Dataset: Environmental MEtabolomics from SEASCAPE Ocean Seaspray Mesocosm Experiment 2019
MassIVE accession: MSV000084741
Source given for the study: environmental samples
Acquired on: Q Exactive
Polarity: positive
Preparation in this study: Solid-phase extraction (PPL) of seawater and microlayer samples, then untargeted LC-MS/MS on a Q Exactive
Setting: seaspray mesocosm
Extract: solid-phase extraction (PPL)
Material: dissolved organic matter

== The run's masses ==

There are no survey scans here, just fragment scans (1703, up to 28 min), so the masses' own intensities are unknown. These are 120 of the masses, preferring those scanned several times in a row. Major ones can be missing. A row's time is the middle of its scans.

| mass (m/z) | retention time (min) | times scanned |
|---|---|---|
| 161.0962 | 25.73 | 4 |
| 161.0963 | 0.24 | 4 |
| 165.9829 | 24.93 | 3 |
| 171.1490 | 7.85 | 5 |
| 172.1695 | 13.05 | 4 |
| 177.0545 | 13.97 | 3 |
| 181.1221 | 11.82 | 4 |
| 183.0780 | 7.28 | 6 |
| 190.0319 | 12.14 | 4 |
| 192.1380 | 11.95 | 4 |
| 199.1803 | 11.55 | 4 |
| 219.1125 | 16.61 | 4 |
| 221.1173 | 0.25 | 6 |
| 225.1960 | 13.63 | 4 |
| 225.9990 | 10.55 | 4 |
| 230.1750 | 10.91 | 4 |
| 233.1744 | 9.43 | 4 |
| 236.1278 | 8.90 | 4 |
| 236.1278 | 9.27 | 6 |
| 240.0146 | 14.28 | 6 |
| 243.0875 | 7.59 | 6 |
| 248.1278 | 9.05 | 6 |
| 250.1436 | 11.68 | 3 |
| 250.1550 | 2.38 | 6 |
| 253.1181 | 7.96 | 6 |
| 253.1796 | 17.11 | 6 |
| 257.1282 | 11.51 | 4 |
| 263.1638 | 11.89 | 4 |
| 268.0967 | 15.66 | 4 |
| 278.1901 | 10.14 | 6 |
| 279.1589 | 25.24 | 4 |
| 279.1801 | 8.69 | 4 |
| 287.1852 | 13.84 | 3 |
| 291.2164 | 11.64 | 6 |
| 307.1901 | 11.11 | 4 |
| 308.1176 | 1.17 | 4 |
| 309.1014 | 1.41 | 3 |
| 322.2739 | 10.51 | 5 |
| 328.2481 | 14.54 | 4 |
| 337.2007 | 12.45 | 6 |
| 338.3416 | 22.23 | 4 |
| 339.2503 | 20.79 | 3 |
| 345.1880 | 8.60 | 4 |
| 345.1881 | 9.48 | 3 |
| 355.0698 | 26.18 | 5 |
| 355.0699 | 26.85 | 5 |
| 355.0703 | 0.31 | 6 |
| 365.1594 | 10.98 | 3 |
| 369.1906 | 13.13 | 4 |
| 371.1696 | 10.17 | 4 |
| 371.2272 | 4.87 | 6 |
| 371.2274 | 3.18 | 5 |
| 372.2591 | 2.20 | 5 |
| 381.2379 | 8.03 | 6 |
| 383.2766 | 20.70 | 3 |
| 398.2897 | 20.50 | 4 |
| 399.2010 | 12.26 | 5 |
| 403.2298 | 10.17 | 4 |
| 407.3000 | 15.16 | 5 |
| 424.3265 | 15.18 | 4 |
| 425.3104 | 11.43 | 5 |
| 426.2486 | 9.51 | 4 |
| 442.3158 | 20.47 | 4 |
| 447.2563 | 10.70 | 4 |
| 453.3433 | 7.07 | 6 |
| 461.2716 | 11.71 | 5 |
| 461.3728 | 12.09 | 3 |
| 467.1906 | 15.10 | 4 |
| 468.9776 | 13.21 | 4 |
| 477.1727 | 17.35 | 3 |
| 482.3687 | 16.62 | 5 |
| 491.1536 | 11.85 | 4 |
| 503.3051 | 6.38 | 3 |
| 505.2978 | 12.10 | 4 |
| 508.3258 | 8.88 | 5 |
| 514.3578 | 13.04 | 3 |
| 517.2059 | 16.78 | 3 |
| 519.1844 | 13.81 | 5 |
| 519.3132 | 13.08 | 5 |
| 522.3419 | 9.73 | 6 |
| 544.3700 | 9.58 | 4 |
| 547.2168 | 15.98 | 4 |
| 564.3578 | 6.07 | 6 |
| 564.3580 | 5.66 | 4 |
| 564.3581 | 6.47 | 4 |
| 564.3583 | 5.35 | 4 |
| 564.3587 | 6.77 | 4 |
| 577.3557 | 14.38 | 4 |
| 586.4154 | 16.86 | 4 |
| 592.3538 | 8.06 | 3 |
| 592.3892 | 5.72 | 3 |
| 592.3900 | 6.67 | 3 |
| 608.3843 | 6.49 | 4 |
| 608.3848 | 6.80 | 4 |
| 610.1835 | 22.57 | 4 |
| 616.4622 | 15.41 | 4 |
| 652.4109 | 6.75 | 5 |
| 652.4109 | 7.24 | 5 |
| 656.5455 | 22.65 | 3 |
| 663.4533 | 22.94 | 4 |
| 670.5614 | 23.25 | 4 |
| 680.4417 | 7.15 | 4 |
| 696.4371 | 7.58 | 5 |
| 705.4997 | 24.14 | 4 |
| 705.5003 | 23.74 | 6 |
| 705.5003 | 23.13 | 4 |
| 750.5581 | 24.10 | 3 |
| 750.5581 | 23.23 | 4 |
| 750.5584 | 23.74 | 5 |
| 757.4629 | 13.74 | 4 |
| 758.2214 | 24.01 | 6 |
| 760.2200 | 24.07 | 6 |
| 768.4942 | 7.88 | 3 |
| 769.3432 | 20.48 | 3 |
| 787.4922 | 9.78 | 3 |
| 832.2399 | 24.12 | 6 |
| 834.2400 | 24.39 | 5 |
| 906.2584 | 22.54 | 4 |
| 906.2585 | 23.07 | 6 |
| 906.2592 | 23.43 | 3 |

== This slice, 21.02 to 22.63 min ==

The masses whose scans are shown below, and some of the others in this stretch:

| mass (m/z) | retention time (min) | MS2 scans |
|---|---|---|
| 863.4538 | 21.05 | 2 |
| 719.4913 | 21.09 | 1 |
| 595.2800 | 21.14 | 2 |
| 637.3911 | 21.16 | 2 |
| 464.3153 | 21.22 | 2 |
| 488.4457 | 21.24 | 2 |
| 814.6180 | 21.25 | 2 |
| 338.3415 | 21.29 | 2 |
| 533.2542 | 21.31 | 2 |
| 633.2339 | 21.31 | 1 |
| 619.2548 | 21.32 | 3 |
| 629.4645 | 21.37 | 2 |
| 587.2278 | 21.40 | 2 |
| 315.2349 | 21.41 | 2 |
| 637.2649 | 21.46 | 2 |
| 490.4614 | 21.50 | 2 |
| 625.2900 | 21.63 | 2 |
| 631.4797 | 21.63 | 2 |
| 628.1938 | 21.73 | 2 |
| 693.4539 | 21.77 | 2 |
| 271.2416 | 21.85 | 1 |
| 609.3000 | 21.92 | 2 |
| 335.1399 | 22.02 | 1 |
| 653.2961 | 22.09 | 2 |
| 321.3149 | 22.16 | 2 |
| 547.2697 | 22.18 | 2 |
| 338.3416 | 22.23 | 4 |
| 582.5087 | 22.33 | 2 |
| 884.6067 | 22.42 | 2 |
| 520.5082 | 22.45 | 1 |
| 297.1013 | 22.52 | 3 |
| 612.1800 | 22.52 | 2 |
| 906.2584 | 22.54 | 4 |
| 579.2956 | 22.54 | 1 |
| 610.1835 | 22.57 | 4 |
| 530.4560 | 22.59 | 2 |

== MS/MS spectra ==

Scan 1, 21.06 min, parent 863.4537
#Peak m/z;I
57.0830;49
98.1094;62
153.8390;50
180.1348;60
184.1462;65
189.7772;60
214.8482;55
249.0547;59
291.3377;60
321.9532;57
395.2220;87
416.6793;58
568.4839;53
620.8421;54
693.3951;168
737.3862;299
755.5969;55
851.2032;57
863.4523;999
Likely formula C47H68O13 ([M+Na]+, ion C47H68NaO13+). This ion alone may not settle the call.
Peaks: 249.0547 C16H9O3+; 395.2220 C25H31O4+; 568.4839 C38H64O3+•; 693.3951 C39H58NaO9+ (loss of C8H10O4); 863.4523 C47H68NaO13+ precursor

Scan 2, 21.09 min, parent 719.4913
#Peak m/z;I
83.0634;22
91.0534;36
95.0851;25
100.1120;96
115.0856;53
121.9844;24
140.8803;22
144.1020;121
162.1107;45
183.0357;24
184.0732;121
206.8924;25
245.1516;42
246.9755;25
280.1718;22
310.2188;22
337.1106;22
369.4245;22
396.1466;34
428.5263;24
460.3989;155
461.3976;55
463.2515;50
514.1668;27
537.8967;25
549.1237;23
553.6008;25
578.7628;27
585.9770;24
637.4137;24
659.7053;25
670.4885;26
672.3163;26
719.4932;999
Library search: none. No formula scored well. Fragments with one fitting formula: 144.1020 C7H14NO2+, 100.1120 C6H14N+, 95.0851 C7H11+.

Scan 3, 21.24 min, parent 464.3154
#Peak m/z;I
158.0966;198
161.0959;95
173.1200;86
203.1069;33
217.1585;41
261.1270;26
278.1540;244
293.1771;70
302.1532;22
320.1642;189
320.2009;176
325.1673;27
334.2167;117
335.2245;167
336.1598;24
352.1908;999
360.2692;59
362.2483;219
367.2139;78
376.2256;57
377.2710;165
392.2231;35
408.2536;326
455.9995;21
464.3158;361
The ion is C30H42NO3+.
Peaks: 158.0966 C11H12N+; 161.0959 C11H13O+; 217.1585 C15H21O+; 278.1540 C19H20NO+ (loss of C11H22O2); 320.1642 C21H22NO2+ (loss of C9H20O); 320.2009 C22H26NO+ (loss of C8H16O2); 334.2167 C23H28NO+ (loss of C7H14O2); 335.2245 C23H29NO+•; 352.1908 C22H26NO3+ (loss of C8H16); 360.2692 C26H34N+ (loss of C4H8O3); 362.2483 C25H32NO+ (loss of C5H10O2); 376.2256 C25H30NO2+ (loss of C5H12O); 377.2710 C26H35NO+•; 408.2536 C26H34NO3+ (loss of C4H8); 464.3158 C30H42NO3+ precursor

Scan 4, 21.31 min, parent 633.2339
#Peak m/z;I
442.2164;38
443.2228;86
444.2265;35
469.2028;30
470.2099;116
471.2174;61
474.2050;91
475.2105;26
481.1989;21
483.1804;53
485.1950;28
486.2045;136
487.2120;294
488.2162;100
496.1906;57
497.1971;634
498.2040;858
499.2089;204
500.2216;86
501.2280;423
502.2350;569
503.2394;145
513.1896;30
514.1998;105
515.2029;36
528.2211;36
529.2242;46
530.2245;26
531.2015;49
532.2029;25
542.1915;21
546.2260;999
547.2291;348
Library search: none. Formula candidates: C36H33N4O7+, score 0.10.

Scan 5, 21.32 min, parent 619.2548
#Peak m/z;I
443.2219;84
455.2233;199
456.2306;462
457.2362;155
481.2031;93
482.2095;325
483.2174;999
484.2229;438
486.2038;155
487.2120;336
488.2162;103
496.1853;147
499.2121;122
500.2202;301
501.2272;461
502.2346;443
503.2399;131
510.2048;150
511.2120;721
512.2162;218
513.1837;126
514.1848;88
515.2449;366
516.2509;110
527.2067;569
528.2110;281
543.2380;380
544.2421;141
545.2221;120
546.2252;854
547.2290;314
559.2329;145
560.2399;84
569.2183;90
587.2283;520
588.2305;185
Likely formula C36H34N4O6 ([M+H]+, ion C36H35N4O6+). Class: Tetrapyrroles and derivatives.
Peaks: 443.2219 C30H27N4+ (loss of C6H8O6); 455.2233 C31H27N4+ (loss of C5H8O6); 456.2306 C33H30NO+ (loss of C3H5N3O5); 487.2120 C31H27N4O2+ (loss of C5H8O4); 496.1853 C29H26N3O5+ (loss of C7H9NO); 510.2048 C35H28NO3+ (loss of CH7N3O3); 527.2067 C33H27N4O3+ (loss of C3H8O3); 543.2380 C34H31N4O3+ (loss of C2H4O3); 559.2329 C34H31N4O4+ (loss of C2H4O2); 569.2183 C35H29N4O4+; 587.2283 C35H31N4O5+ (loss of CH4O)

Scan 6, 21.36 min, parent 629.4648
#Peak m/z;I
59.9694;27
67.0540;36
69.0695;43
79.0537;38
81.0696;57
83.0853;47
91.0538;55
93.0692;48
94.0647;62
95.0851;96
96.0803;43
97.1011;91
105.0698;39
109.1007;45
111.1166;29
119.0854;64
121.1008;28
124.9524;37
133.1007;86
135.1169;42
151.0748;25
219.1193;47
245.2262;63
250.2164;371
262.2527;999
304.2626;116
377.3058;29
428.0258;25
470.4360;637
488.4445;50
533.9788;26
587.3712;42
Likely formula C34H65N2O6P ([M+H]+, ion C34H66N2O6P+).
Peaks: 69.0695 C5H9+; 81.0696 C6H9+; 83.0853 C6H11+; 91.0538 C7H7+; 93.0692 C7H9+; 94.0647 C6H8N+; 95.0851 C7H11+; 96.0803 C6H10N+; 97.1011 C7H13+; 109.1007 C8H13+; 119.0854 C9H11+; 133.1007 C10H13+; 135.1169 C10H15+; 245.2262 C18H29+; 250.2164 C16H28NO+; 262.2527 C18H32N+; 304.2626 C20H34NO+; 470.4360 C32H56NO+; 488.4445 C32H58NO2+ (loss of C2H8NO4P)

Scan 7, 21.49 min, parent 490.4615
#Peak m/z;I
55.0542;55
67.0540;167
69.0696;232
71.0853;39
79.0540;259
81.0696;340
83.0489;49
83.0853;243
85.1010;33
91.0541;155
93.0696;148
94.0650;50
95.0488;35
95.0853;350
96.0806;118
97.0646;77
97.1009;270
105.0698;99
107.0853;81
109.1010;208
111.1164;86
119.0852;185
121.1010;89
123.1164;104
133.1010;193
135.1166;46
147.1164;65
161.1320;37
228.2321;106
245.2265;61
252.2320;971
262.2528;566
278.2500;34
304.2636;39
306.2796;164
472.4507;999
The ion is C32H60NO2+.
Peaks: 55.0542 C4H7+; 67.0540 C5H7+; 69.0696 C5H9+; 79.0540 C6H7+; 81.0696 C6H9+; 83.0489 C5H7O+; 83.0853 C6H11+; 91.0541 C7H7+; 93.0696 C7H9+; 94.0650 C6H8N+; 95.0853 C7H11+; 96.0806 C6H10N+; 97.0646 C6H9O+; 97.1009 C7H13+; 105.0698 C8H9+; 107.0853 C8H11+; 109.1010 C8H13+; 111.1164 C8H15+; 119.0852 C9H11+; 121.1010 C9H13+; 123.1164 C9H15+; 133.1010 C10H13+; 135.1166 C10H15+; 147.1164 C11H15+; 228.2321 C14H30NO+; 245.2265 C18H29+; 252.2320 C16H30NO+; 262.2528 C18H32N+; 306.2796 C20H36NO+ (loss of C12H24O); 472.4507 C32H58NO+ (loss of H2O)

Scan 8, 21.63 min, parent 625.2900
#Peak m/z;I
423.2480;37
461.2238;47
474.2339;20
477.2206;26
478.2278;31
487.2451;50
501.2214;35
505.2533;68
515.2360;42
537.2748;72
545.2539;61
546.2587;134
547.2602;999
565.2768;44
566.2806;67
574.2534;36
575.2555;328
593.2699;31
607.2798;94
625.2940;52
Formula only (level 4): C29H38FN10O3P, [M+H]+.
Peaks: 505.2533 C21H34N10O3P+ (loss of C8H5F); 625.2940 C29H39FN10O3P+ precursor

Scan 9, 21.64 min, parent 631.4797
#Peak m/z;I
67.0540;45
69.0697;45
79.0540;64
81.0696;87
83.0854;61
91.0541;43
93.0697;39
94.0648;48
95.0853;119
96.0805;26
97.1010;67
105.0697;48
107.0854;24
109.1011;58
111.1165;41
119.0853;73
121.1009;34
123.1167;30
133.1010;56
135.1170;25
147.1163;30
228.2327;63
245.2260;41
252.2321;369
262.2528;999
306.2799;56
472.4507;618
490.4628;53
[M+H]+ of PE-Cer 32:2;O2, C34H67N2O6P.
Peaks: 67.0540 C5H7+; 69.0697 C5H9+; 79.0540 C6H7+; 81.0696 C6H9+; 83.0854 C6H11+; 91.0541 C7H7+; 94.0648 C6H8N+; 95.0853 C7H11+; 97.1010 C7H13+; 105.0697 C8H9+; 109.1011 C8H13+; 111.1165 C8H15+; 119.0853 C9H11+; 133.1010 C10H13+; 228.2327 C14H30NO+; 245.2260 C18H29+; 252.2321 C16H30NO+; 262.2528 C18H32N+; 472.4507 C32H58NO+

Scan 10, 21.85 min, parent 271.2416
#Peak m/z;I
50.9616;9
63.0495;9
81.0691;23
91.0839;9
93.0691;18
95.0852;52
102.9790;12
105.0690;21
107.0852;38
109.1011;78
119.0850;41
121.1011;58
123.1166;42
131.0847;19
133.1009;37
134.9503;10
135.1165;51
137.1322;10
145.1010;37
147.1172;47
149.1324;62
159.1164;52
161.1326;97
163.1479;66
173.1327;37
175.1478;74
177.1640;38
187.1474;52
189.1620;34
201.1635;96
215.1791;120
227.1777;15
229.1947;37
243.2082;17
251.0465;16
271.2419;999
The ion is C20H31+.
Peaks: 81.0691 C6H9+ (loss of C14H22); 93.0691 C7H9+ (loss of C13H22); 95.0852 C7H11+ (loss of C13H20); 105.0690 C8H9+ (loss of C12H22); 107.0852 C8H11+ (loss of C12H20); 109.1011 C8H13+ (loss of C12H18); 119.0850 C9H11+ (loss of C11H20); 121.1011 C9H13+ (loss of C11H18); 123.1166 C9H15+ (loss of C11H16); 131.0847 C10H11+ (loss of C10H20); 133.1009 C10H13+ (loss of C10H18); 135.1165 C10H15+ (loss of C10H16); 137.1322 C10H17+ (loss of C10H14); 145.1010 C11H13+ (loss of C9H18); 147.1172 C11H15+ (loss of C9H16); 149.1324 C11H17+ (loss of C9H14); 159.1164 C12H15+ (loss of C8H16); 161.1326 C12H17+ (loss of C8H14); 163.1479 C12H19+ (loss of C8H12); 173.1327 C13H17+ (loss of C7H14); 175.1478 C13H19+ (loss of C7H12); 177.1640 C13H21+ (loss of C7H10); 187.1474 C14H19+ (loss of C6H12); 201.1635 C15H21+ (loss of C5H10); 215.1791 C16H23+ (loss of C4H8); 229.1947 C17H25+ (loss of C3H6); 271.2419 C20H31+ precursor

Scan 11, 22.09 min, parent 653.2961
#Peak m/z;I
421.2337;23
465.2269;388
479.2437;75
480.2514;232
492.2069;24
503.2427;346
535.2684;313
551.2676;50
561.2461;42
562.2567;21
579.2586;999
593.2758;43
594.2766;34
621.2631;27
Likely formula C37H40N4O7 ([M+H]+, ion C37H41N4O7+). Class: Tetrapyrroles and derivatives.
Ranked candidates for C37H40N4O7 [M+H]+: 30% C=Cc1c(C)c2cc3nc(c4c5nc(cc6[nH]c(cc1[nH]2)c(C)c6CC)C(C)=C5C(=O)OC4(OC)C(=O)OC)C(CCC(=O)OC)C3C; 24% C=Cc1c2[nH]c(c1C)C=C1N=C(C(=C(O)C(=O)OC)C3=NC(=CC4=NC(=C2)C(C)=C4CC)C(C)=C3C(=O)OC)C(CCC(=O)OC)C1C; 3% CCC1=C(C=O)c2cc3[nH]c(cc4nc(c5c6[nH]c(cc1n2)c(C)c6C(=O)C5(OC)C(=O)OC)C(CCC(=O)OC)C4C)c(C)c3CC (in silico); 43% something else
Peaks: 479.2437 C30H31N4O2+ (loss of C7H10O5); 579.2586 C34H35N4O5+ (loss of C3H6O2); 593.2758 C35H37N4O5+ (loss of C2H4O2)

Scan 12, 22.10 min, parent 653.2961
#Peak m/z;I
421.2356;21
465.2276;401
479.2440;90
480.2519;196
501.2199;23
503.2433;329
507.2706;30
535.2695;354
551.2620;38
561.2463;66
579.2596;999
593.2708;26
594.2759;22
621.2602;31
Likely formula C37H40N4O7 ([M+H]+, ion C37H41N4O7+).
Ranked candidates for C37H40N4O7 [M+H]+: 30% C=Cc1c(C)c2cc3nc(c4c5nc(cc6[nH]c(cc1[nH]2)c(C)c6CC)C(C)=C5C(=O)OC4(OC)C(=O)OC)C(CCC(=O)OC)C3C; 24% C=Cc1c2[nH]c(c1C)C=C1N=C(C(=C(O)C(=O)OC)C3=NC(=CC4=NC(=C2)C(C)=C4CC)C(C)=C3C(=O)OC)C(CCC(=O)OC)C1C; 3% CCC1=C(C=O)c2cc3[nH]c(cc4nc(c5c6[nH]c(cc1n2)c(C)c6C(=O)C5(OC)C(=O)OC)C(CCC(=O)OC)C4C)c(C)c3CC (in silico); 43% something else
Peaks: 479.2440 C30H31N4O2+ (loss of C7H10O5); 480.2519 C32H34NO3+ (loss of C5H7N3O4); 579.2596 C34H35N4O5+ (loss of C3H6O2)

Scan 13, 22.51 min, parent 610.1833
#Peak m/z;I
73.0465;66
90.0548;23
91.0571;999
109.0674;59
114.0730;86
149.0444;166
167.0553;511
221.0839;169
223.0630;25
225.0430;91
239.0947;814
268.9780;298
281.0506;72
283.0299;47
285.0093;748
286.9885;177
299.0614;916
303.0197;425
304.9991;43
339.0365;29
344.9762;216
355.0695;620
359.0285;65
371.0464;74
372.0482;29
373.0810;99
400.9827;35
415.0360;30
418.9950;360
Likely siloxane background ion.

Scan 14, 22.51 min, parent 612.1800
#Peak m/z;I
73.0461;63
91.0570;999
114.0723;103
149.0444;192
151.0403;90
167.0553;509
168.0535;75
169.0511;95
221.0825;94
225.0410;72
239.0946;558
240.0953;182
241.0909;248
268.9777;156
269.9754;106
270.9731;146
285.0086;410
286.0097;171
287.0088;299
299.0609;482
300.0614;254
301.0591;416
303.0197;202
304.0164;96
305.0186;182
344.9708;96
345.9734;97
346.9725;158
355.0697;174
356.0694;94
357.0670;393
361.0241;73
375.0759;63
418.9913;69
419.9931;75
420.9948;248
Likely siloxane background ion. This scan alone may not settle the call.

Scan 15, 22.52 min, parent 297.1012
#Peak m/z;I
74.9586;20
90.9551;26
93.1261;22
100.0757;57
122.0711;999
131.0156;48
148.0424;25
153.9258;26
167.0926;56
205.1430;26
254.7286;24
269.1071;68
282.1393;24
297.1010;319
Ion formula probably C12H17N4O3S+.
Peaks: 100.0757 C5H10NO+ (loss of C7H7N3O2S); 122.0711 C6H8N3+ (loss of C6H9NO3S); 131.0156 C5H7O2S+ (loss of C7H10N4O); 167.0926 C7H11N4O+ (loss of C5H6O2S); 269.1071 C11H17N4O2S+ (loss of CO); 297.1010 C12H17N4O3S+ precursor

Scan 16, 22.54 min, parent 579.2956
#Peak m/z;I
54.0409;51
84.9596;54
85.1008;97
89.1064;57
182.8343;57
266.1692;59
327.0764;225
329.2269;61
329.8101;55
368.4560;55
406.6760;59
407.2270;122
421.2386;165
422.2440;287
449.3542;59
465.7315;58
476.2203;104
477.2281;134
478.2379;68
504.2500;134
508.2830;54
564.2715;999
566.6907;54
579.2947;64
Likely formula C35H38N4O4 ([M+H]+, ion C35H39N4O4+). This scan alone may not settle the call.
Ranked candidates for C35H38N4O4 [M+H]+: 10% CCC1=C(C)C2=NC1=CC1=C(C)C3=C(O)CC(=C4NC(=C(C)C5=NC(=C2)C(C(C)=O)=C5C)C(C)C4CCC(=O)OC)C3=N1; 4% CCC(O)=C1C2=NC(=C1C)C=C1NC(=C3CC(=O)C4=C(C)C(=CC5=NC(=C2)C(C)=C5CC)N=C34)C(CCC(=O)OC)C1C; 86% something else
Peaks: 85.1008 C6H13+; 89.1064 C4H13N2+; 327.0764 C20H11N2O3+; 329.2269 C25H29+; 421.2386 C28H29N4+ (loss of C7H10O4); 422.2440 C25H32N3O3+ (loss of C10H7NO); 476.2203 C32H30NO3+ (loss of C3H9N3O); 477.2281 C30H29N4O2+ (loss of C5H10O2); 478.2379 C32H32NO3+ (loss of C3H7N3O); 504.2500 C32H32N4O2+•; 508.2830 C34H38NO3+ (loss of CHN3O); 564.2715 C34H36N4O4+•; 579.2947 C35H39N4O4+ precursor

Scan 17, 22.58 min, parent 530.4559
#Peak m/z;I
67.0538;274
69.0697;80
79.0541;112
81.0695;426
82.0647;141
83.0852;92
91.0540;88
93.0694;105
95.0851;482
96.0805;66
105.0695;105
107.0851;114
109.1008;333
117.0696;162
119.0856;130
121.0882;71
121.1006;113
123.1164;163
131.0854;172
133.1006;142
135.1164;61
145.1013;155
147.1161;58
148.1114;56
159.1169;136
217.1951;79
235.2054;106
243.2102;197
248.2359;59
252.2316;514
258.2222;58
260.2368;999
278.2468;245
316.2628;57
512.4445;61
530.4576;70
Likely formula C34H59NO3 ([M+H]+, ion C34H60NO3+). Class: Fatty Acyls.
Peaks: 67.0538 C5H7+; 69.0697 C5H9+; 79.0541 C6H7+; 81.0695 C6H9+; 82.0647 C5H8N+; 83.0852 C6H11+; 91.0540 C7H7+; 93.0694 C7H9+; 95.0851 C7H11+; 96.0805 C6H10N+; 105.0695 C8H9+; 107.0851 C8H11+; 109.1008 C8H13+; 117.0696 C9H9+; 119.0856 C9H11+; 121.1006 C9H13+; 123.1164 C9H15+; 131.0854 C10H11+; 133.1006 C10H13+; 135.1164 C10H15+; 145.1013 C11H13+; 147.1161 C11H15+; 148.1114 C10H14N+; 159.1169 C12H15+; 217.1951 C16H25+; 235.2054 C16H27O+; 243.2102 C18H27+; 248.2359 C17H30N+; 252.2316 C16H30NO+; 258.2222 C18H28N+; 260.2368 C18H30N+; 278.2468 C18H32NO+; 316.2628 C21H34NO+; 512.4445 C34H58NO2+ (loss of H2O); 530.4576 C34H60NO3+ precursor

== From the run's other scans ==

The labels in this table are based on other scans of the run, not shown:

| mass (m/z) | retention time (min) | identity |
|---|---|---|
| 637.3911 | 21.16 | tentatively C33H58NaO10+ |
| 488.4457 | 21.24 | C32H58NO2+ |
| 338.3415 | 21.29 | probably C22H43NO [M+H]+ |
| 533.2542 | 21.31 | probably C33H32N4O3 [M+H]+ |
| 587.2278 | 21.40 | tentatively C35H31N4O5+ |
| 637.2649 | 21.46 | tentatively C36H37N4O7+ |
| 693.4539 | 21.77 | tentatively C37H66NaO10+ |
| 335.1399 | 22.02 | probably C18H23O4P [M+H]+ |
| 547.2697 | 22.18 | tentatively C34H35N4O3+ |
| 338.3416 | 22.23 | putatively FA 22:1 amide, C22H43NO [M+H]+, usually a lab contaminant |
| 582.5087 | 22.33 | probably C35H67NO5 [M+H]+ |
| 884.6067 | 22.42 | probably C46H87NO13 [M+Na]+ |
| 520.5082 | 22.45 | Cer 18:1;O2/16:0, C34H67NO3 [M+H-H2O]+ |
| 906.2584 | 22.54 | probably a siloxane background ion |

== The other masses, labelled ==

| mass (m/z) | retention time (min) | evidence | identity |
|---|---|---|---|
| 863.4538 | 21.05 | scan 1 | probably C47H68O13 [M+Na]+ |
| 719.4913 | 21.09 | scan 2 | not assigned |
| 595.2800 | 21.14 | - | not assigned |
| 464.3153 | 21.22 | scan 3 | C30H42NO3+ |
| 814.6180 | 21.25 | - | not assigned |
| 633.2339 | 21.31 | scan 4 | not assigned |
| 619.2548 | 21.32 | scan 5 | probably C36H34N4O6 [M+H]+ |
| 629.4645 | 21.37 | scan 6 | probably C34H65N2O6P [M+H]+ |
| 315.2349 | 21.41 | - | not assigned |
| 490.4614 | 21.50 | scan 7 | C32H60NO2+ |
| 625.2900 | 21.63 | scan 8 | probably C29H38FN10O3P [M+H]+ |
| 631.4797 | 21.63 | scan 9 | PE-Cer 32:2;O2, C34H67N2O6P [M+H]+ |
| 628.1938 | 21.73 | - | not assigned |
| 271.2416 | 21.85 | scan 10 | C20H31+ |
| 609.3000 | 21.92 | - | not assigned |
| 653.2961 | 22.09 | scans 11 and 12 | probably C37H40N4O7 [M+H]+ |
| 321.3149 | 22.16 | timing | probably [M+H-NH3]+ of the molecule that gives 338.3416 (putatively FA 22:1 amide), usually a lab contaminant |
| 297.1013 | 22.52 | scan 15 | tentatively C12H17N4O3S+ |
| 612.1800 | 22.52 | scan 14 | probably a siloxane background ion |
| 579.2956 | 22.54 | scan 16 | probably C35H38N4O4 [M+H]+ |
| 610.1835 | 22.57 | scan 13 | probably a siloxane background ion |
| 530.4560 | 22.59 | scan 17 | probably C34H59NO3 [M+H]+ |

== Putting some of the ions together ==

- At 22.23 min, 2 masses probably come from one molecule, putatively FA 22:1 amide (C22H43NO), usually a lab contaminant: 338.3416 [M+H]+ and 321.3149 [M+H-NH3]+.